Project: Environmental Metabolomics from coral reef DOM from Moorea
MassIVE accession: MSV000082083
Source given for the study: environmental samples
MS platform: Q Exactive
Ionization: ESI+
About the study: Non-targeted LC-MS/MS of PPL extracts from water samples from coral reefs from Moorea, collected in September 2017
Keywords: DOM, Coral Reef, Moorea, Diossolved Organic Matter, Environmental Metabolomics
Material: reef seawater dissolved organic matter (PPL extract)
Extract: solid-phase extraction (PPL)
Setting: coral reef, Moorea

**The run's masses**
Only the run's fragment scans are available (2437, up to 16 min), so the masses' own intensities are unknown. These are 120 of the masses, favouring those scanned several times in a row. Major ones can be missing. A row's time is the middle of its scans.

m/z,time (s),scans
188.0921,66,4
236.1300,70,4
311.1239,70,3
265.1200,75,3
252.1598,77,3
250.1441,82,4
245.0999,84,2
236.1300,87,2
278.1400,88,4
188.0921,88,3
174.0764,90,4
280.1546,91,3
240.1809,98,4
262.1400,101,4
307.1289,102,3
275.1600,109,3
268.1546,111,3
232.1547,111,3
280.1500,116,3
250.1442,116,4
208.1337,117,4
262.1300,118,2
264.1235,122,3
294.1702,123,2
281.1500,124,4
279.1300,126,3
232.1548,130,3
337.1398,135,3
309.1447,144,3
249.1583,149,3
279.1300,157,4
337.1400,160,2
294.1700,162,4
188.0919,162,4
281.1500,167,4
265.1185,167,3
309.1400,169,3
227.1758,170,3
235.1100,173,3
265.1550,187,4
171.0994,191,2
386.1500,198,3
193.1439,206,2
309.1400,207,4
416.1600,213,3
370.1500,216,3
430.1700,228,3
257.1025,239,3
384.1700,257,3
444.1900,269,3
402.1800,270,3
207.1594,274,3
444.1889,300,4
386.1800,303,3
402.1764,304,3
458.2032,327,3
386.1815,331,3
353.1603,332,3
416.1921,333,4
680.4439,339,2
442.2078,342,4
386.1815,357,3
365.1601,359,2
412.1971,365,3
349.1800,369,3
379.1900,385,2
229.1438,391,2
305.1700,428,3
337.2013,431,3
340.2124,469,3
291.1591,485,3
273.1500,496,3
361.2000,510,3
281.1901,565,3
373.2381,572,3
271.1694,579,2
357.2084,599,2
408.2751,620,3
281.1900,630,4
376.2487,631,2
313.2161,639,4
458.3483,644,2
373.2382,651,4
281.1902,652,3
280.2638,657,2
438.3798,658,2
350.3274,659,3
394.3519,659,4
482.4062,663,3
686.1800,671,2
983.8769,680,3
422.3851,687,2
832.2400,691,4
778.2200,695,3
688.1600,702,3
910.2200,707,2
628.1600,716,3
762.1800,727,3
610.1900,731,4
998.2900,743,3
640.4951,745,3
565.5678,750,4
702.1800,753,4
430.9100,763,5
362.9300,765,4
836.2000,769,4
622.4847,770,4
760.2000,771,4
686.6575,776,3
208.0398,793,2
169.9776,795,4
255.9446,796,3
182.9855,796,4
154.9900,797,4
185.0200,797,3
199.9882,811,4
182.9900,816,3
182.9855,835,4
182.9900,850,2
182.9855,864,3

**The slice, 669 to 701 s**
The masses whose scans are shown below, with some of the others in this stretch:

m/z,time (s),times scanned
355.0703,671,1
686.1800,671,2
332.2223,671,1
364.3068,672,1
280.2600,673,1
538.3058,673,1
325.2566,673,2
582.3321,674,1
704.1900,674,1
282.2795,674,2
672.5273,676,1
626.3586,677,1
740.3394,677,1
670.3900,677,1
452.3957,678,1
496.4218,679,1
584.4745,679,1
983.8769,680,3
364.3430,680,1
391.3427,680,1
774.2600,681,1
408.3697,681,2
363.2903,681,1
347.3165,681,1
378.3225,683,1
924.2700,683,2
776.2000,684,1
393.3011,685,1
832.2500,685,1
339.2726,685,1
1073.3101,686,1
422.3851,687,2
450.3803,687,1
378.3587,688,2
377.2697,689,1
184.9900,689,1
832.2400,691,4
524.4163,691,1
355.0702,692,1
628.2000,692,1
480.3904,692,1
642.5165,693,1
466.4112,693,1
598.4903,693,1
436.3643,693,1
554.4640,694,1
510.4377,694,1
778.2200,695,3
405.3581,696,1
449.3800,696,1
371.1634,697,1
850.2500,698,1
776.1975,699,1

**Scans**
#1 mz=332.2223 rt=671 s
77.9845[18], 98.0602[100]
Composition C20H30NO3+; not identified further. Estimated probability 0.96. Class: Steroids and steroid derivatives. A better scan would help confirm this.
Peaks: 98.0602: C5H8NO+

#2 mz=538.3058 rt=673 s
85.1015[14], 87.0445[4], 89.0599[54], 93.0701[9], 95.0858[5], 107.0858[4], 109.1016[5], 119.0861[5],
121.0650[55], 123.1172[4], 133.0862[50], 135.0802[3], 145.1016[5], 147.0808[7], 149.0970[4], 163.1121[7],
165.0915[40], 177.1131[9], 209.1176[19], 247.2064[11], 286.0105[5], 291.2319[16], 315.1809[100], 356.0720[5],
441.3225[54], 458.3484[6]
[M+NH4]+ of C25H44O9S; a weak lead is CCCCCCCCCc1ccc(OCCOCCOCCOCCOCCOS(=O)(=O)O)cc1 or something close to it. Estimated probability 0.51. Class: Benzene and substituted derivatives.
Structure candidates for C25H44O9S [M+NH4]+, most likely first: CCCCCCCCCc1ccc(OCCOCCOCCOCCOCCOS(=O)(=O)O)cc1, p=29%; CCCCCCC(C)(C)c1ccc(OCCOCCOCCOCCOCCOS(=O)(=O)O)cc1 (in silico), p=9%; none of these, p=62%
Peaks: 458.3484: C25H48NO6+ (SO3 lost); 441.3225: C25H45O6+ (H3NO3S lost); 315.1809: C16H27O6+; 291.2319: C19H31O2+; 247.2064: C17H27O+; 209.1176: C12H17O3+; 177.1131: C8H17O4+; 165.0915: C10H13O2+; 163.1121: C11H15O+; 149.0970: C10H13O+; 147.0808: C10H11O+; 133.0862: C6H13O3+; 121.0650: C8H9O+; 119.0861: C9H11+; 109.1016: C8H13+; 107.0858: C8H11+; 95.0858: C7H11+; 93.0701: C7H9+; 89.0599: C4H9O2+; 85.1015: C6H13+

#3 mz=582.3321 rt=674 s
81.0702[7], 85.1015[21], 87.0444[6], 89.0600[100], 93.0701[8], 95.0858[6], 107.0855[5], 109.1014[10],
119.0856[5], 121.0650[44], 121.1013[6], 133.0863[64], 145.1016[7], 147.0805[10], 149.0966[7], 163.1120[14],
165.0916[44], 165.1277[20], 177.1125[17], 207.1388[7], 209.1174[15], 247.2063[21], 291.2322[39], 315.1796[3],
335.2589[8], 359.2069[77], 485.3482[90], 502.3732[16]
Likely formula C27H48O10S ([M+NH4]+, ion C27H52NO10S+). Estimated probability 0.96. Class: Benzene and substituted derivatives.
Structure candidates for C27H48O10S [M+NH4]+, most likely first: CCCCCCCCCc1ccc(OCCOCCOCCOCCOCCOCCOS(=O)(=O)O)cc1, p=12%; CCCCCCC(C)(C)c1ccc(OCCOCCOCCOCCOCCOCCOS(=O)(=O)O)cc1 (in silico), p=4%; none of these, p=84%
Peaks: 502.3732: C27H52NO7+ (SO3 lost); 485.3482: C27H49O7+ (H3NO3S lost); 359.2069: C18H31O7+; 335.2589: C21H35O3+; 291.2322: C19H31O2+; 247.2063: C17H27O+; 209.1174: C12H17O3+; 207.1388: C13H19O2+; 177.1125: C8H17O4+; 165.1277: C11H17O+; 165.0916: C10H13O2+; 163.1120: C11H15O+; 149.0966: C10H13O+; 147.0805: C10H11O+; 133.0863: C6H13O3+; 121.1013: C9H13+; 121.0650: C8H9O+; 119.0856: C9H11+; 109.1014: C8H13+; 107.0855: C8H11+; 95.0858: C7H11+; 93.0701: C7H9+; 89.0600: C4H9O2+; 87.0444: C4H7O2+; 85.1015: C6H13+; 81.0702: C6H9+

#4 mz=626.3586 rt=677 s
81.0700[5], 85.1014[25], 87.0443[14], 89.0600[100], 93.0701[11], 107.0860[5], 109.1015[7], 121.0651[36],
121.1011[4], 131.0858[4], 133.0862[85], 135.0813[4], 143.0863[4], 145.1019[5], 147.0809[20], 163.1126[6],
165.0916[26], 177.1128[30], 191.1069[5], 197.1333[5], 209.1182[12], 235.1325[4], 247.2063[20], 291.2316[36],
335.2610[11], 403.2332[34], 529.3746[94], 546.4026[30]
Ion formula probably C29H56NO11S+. Estimated probability 0.88.
Peaks: 546.4026: C29H56NO8+ (SO3 lost); 529.3746: C29H53O8+ (H3NO3S lost); 403.2332: C20H35O8+; 291.2316: C19H31O2+; 247.2063: C17H27O+; 209.1182: C12H17O3+; 197.1333: C15H17+; 191.1069: C12H15O2+; 177.1128: C8H17O4+; 165.0916: C10H13O2+; 163.1126: C11H15O+; 147.0809: C10H11O+; 133.0862: C6H13O3+; 131.0858: C10H11+; 121.1011: C9H13+; 121.0651: C8H9O+; 109.1015: C8H13+; 107.0860: C8H11+; 93.0701: C7H9+; 89.0600: C4H9O2+; 87.0443: C4H7O2+; 85.1014: C6H13+; 81.0700: C6H9+

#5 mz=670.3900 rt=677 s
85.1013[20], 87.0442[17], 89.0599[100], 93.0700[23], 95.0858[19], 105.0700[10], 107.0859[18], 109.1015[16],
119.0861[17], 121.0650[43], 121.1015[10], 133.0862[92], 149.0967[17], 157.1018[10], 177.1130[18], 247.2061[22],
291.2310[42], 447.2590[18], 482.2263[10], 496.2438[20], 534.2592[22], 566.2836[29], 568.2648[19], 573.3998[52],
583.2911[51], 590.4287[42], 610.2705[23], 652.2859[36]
Low-mass fragments fit 157.1018 C12H13+, 149.0967 C10H13O+, 133.0862 C6H13O3+, 121.1015 C9H13+, 121.0650 C8H9O+, 119.0861 C9H11+, 109.1015 C8H13+, 107.0859 C8H11+, 105.0700 C8H9+, 95.0858 C7H11+, 93.0700 C7H9+, 89.0599 C4H9O2+, 87.0442 C4H7O2+, 85.1013 C6H13+. Often a marker: 133.0862 (polyethylene glycol unit), 89.0599 (polyethylene glycol unit); isomers are possible.

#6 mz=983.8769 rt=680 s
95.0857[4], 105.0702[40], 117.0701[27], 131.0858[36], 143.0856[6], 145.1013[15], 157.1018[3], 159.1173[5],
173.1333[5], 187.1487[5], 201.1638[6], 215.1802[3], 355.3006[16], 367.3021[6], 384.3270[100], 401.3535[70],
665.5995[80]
Low-mass fragments fit 143.0856 C11H11+, 131.0858 C10H11+, 117.0701 C9H9+, 105.0702 C8H9+.

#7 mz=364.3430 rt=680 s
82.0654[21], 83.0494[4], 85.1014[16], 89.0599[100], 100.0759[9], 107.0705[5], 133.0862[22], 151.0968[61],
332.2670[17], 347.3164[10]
Composition C20H46NO4+; not identified further. Estimated probability 1.00. Class: Organooxygen compounds.
Peaks: 347.3164: C20H43O4+ (NH3 lost); 151.0968: C6H15O4+; 107.0705: C4H11O3+; 85.1014: C6H13+; 83.0494: C5H7O+

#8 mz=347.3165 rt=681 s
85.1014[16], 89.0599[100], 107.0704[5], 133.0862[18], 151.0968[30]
Likely 2-[2-(2-tetradecoxyethoxy)ethoxy]ethanol, CCCCCCCCCCCCCCOCCOCCOCCO or a close isomer (C20H42O4, [M+H]+). Estimated probability 0.72.
Peaks: 151.0968: C6H15O4+; 107.0704: C4H11O3+; 85.1014: C6H13+

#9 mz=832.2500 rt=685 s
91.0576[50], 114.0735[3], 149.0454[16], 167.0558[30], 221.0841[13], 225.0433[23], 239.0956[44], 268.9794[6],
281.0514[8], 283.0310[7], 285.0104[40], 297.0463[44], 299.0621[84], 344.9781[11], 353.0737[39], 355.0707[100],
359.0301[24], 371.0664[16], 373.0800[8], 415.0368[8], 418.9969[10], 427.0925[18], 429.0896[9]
Likely siloxane background ion. Estimated probability 0.95.

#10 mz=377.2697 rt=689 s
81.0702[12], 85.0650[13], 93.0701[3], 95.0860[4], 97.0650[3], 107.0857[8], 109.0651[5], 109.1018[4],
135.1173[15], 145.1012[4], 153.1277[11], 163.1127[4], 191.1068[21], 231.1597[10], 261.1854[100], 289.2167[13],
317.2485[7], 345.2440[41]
Composition C23H37O4+; not identified further. Estimated probability 0.99.
Peaks: 345.2440: C22H33O3+ (CH4O lost); 317.2485: C21H33O2+ (C2H4O2 lost); 289.2167: C19H29O2+ (C4H8O2 lost); 261.1854: C17H25O2+; 231.1597: C12H23O4+; 191.1068: C12H15O2+; 153.1277: C10H17O+; 135.1173: C10H15+; 109.0651: C7H9O+; 107.0857: C8H11+; 85.0650: C5H9O+; 81.0702: C6H9+

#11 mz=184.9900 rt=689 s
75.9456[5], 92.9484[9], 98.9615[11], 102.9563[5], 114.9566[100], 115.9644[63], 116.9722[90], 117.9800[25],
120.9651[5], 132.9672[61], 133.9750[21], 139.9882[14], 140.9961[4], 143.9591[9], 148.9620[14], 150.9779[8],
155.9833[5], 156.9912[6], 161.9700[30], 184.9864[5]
Likely inorganic or metal-containing ion. Estimated probability 0.80.

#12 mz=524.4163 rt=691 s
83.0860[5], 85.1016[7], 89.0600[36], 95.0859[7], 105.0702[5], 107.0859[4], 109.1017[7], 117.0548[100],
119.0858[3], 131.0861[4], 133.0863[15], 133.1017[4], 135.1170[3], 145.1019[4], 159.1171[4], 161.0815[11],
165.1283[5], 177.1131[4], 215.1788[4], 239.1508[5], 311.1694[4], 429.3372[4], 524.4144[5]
Likely formula C27H54O8 ([M+NH4]+, ion C27H58NO8+). Estimated probability 0.94. Class: Carboxylic acids and derivatives.
Structure candidates for C27H54O8 [M+NH4]+, most likely first: CCCCCCCCCCCCCCOCCOCCOCCOCCOCCOCC(=O)OC (in silico), p=21%; none of these, p=79%
Peaks: 524.4144: precursor; 165.1283: C11H17O+; 161.0815: C7H13O4+; 131.0861: C10H11+; 117.0548: C5H9O3+; 109.1017: C8H13+; 107.0859: C8H11+; 105.0702: C8H9+; 95.0859: C7H11+; 85.1016: C6H13+; 83.0860: C6H11+

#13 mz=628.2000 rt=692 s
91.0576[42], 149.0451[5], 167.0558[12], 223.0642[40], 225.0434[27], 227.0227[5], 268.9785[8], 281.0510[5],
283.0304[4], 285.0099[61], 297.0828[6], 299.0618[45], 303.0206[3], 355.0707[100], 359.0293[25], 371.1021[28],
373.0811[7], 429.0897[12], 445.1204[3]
Likely siloxane background ion. Estimated probability 0.95.

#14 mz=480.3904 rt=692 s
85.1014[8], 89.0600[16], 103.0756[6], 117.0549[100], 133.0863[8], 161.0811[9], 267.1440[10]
Likely formula C25H50O7 ([M+NH4]+, ion C25H54NO7+). Estimated probability 0.99. Class: Carboxylic acids and derivatives.
Structure candidates for C25H50O7 [M+NH4]+, most likely first: CCCCCCCCCCCCCCOCCOCCOCCOCCOCC(=O)OC (in silico), p=22%; none of these, p=78%
Peaks: 267.1440: C11H23O7+; 161.0811: C7H13O4+; 117.0549: C5H9O3+; 103.0756: C5H11O2+; 85.1014: C6H13+

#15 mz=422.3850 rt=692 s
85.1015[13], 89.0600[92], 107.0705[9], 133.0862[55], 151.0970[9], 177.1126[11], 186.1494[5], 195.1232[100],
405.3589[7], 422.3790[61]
Low-mass fragments fit 151.0970 C6H15O4+, 133.0862 C6H13O3+, 107.0705 C4H11O3+, 89.0600 C4H9O2+, 85.1015 C6H13+. Often a marker: 133.0862 (polyethylene glycol unit), 89.0600 (polyethylene glycol unit); isomers are possible.

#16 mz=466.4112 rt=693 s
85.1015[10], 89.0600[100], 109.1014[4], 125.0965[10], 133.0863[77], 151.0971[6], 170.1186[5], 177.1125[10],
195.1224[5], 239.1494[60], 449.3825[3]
[M+NH4]+ of C25H52O6; a weak lead is CCCCCCCCCCCCCCCOCCOCCOCCOCCOCCO or something close to it. Estimated probability 0.51. Class: Organooxygen compounds.
Peaks: 239.1494: C10H23O6+; 195.1224: C8H19O5+; 170.1186: C9H16NO2+; 151.0971: C6H15O4+; 125.0965: C8H13O+; 109.1014: C8H13+; 85.1015: C6H13+

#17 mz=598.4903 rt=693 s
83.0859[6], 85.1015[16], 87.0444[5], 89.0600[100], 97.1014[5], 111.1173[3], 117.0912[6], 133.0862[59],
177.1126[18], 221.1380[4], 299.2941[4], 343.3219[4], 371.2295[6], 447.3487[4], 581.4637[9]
[M+NH4]+ of C31H64O9; a weak lead is CCCCCCCCCCCCCCCOCCOCCOCCOCCOCCOCCOCCOCCO or something close to it. Estimated probability 0.68. Class: Organooxygen compounds.
Peaks: 581.4637: C31H65O9+ (NH3 lost); 299.2941: C19H39O2+; 117.0912: C6H13O2+; 97.1014: C7H13+; 87.0444: C4H7O2+; 85.1015: C6H13+; 83.0859: C6H11+

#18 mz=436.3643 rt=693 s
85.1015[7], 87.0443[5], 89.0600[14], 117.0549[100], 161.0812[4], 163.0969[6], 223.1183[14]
Likely formula C23H46O6 ([M+NH4]+, ion C23H50NO6+). Estimated probability 0.99.
Structure candidates for C23H46O6 [M+NH4]+, most likely first: CCCCCCCCCCCCCCOCCOCCOCCOCC(=O)OC (in silico), p=20%; none of these, p=80%
Peaks: 223.1183: C9H19O6+; 163.0969: C7H15O4+; 117.0549: C5H9O3+; 87.0443: C4H7O2+; 85.1015: C6H13+

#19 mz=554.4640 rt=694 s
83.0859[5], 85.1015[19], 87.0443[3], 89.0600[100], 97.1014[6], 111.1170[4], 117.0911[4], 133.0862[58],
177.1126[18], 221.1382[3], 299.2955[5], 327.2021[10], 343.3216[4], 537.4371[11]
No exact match. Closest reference: Polidocanol, CCCCCCCCCCCCOCCOCCOCCOCCOCCOCCOCCOCCOCCO ([M+NH4]+ 600.4681), shifted by -46.0055 (-CH2O2). Ion C29H64NO8+, neutral C29H60O8. The formula is firmer than the structure.
Peaks: 537.4371: C29H61O8+ (NH3 lost); 327.2021: C14H31O8+; 117.0911: C6H13O2+; 111.1170: C8H15+; 97.1014: C7H13+; 87.0443: C4H7O2+; 85.1015: C6H13+; 83.0859: C6H11+

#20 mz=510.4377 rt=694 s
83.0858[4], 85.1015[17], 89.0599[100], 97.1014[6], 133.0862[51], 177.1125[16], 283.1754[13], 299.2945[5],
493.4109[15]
[M+NH4]+ of C27H56O7; a weak lead is CCCCCCCCCCCCCCCOCCOCCOCCOCCOCCOCCO or something close to it. Estimated probability 0.51.
Peaks: 493.4109: C27H57O7+ (NH3 lost); 283.1754: C12H27O7+; 97.1014: C7H13+; 85.1015: C6H13+

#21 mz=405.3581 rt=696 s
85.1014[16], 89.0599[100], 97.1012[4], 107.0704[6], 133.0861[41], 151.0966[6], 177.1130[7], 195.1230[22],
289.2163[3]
[M+H]+ of C23H48O5; a weak lead is 2-[2-[2-(2-pentadecoxyethoxy)ethoxy]ethoxy]ethanol, CCCCCCCCCCCCCCCOCCOCCOCCOCCO or something close to it. Estimated probability 0.70. Class: Organooxygen compounds.
Peaks: 195.1230: C8H19O5+; 151.0966: C6H15O4+; 107.0704: C4H11O3+; 85.1014: C6H13+

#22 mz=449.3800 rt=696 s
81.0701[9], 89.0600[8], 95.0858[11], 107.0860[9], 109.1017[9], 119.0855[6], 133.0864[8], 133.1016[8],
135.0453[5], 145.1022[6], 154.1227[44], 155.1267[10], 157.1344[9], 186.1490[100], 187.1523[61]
Low-mass fragments fit 154.1227 C9H16NO+, 133.1016 C10H13+, 133.0864 C6H13O3+, 119.0855 C9H11+, 109.1017 C8H13+, 107.0860 C8H11+, 95.0858 C7H11+, 89.0600 C4H9O2+, 81.0701 C6H9+.

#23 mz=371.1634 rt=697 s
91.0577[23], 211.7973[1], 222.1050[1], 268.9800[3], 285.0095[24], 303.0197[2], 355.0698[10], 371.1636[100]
Likely siloxane background ion. Estimated probability 0.95.

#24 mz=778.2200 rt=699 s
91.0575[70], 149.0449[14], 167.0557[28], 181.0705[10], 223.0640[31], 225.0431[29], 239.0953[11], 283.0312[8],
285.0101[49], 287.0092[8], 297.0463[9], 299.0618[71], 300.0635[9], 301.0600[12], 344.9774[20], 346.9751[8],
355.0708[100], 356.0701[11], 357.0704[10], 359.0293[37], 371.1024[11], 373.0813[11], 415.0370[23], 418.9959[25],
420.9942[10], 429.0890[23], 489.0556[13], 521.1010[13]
Likely siloxane background ion. Estimated probability 0.95.

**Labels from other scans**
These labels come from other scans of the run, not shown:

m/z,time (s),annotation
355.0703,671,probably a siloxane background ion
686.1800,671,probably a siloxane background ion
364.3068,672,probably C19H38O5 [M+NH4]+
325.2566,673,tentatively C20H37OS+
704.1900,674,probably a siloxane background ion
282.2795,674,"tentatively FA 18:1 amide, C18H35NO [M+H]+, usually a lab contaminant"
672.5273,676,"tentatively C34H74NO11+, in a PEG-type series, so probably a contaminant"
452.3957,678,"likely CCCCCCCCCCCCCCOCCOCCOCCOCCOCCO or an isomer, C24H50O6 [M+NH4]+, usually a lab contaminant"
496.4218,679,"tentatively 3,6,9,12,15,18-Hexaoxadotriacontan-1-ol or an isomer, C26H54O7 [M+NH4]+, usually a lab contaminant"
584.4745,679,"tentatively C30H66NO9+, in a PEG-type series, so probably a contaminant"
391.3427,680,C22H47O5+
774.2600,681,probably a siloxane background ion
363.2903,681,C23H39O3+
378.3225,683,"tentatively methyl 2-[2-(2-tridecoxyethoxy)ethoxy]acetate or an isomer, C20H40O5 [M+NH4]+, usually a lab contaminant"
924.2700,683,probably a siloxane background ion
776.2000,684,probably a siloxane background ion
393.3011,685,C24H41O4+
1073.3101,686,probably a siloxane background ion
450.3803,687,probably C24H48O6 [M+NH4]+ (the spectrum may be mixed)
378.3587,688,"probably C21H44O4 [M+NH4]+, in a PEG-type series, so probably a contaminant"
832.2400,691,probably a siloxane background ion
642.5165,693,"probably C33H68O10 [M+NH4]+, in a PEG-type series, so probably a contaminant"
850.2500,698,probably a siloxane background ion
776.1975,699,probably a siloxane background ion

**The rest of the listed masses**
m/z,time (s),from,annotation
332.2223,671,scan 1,probably C20H30NO3+
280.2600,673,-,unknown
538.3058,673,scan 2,"tentatively CCCCCCCCCc1ccc(OCCOCCOCCOCCOCCOS(=O)(=O)O)cc1 or an isomer, C25H44O9S [M+NH4]+, usually a lab contaminant"
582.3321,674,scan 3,probably C27H48O10S [M+NH4]+
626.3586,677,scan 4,tentatively C29H56NO11S+
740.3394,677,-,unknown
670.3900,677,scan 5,unknown
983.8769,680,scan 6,unknown
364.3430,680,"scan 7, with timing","probably [M+NH4]+ of the molecule that gives 347.3165 (likely 2-[2-(2-tetradecoxyethoxy)ethoxy]ethanol or an isomer), usually a lab contaminant"
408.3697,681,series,"probably a PEG-type polymer or detergent, in a series with steps of C2H4O"
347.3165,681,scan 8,"likely 2-[2-(2-tetradecoxyethoxy)ethoxy]ethanol or an isomer, C20H42O4 [M+H]+, usually a lab contaminant"
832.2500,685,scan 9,probably a siloxane background ion
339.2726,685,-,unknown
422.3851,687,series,"probably a PEG-type polymer or detergent, in a series with steps of C2H4O"
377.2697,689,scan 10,C23H37O4+
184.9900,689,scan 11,probably an inorganic or metal-containing ion
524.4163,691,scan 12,probably C27H54O8 [M+NH4]+
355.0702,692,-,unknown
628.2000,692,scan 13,probably a siloxane background ion
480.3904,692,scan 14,probably C25H50O7 [M+NH4]+
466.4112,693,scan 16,"tentatively CCCCCCCCCCCCCCCOCCOCCOCCOCCOCCO or an isomer, C25H52O6 [M+NH4]+, usually a lab contaminant"
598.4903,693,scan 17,"tentatively CCCCCCCCCCCCCCCOCCOCCOCCOCCOCCOCCOCCOCCO or an isomer, C31H64O9 [M+NH4]+, usually a lab contaminant"
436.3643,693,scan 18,probably C23H46O6 [M+NH4]+
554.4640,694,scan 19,"probably C29H60O8 [M+NH4]+, in a PEG-type series, so probably a contaminant"
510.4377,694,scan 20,"tentatively CCCCCCCCCCCCCCCOCCOCCOCCOCCOCCOCCO or an isomer, C27H56O7 [M+NH4]+, usually a lab contaminant"
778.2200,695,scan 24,probably a siloxane background ion
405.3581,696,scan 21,"tentatively 2-[2-[2-(2-pentadecoxyethoxy)ethoxy]ethoxy]ethanol or an isomer, C23H48O5 [M+H]+, usually a lab contaminant"
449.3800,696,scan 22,unknown
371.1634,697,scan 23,probably a siloxane background ion

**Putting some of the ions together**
- At 681 s, 2 masses probably come from one molecule, likely 2-[2-(2-tetradecoxyethoxy)ethoxy]ethanol or an isomer (C20H42O4), usually a lab contaminant: 347.3165 [M+H]+ and 364.3430 [M+NH4]+.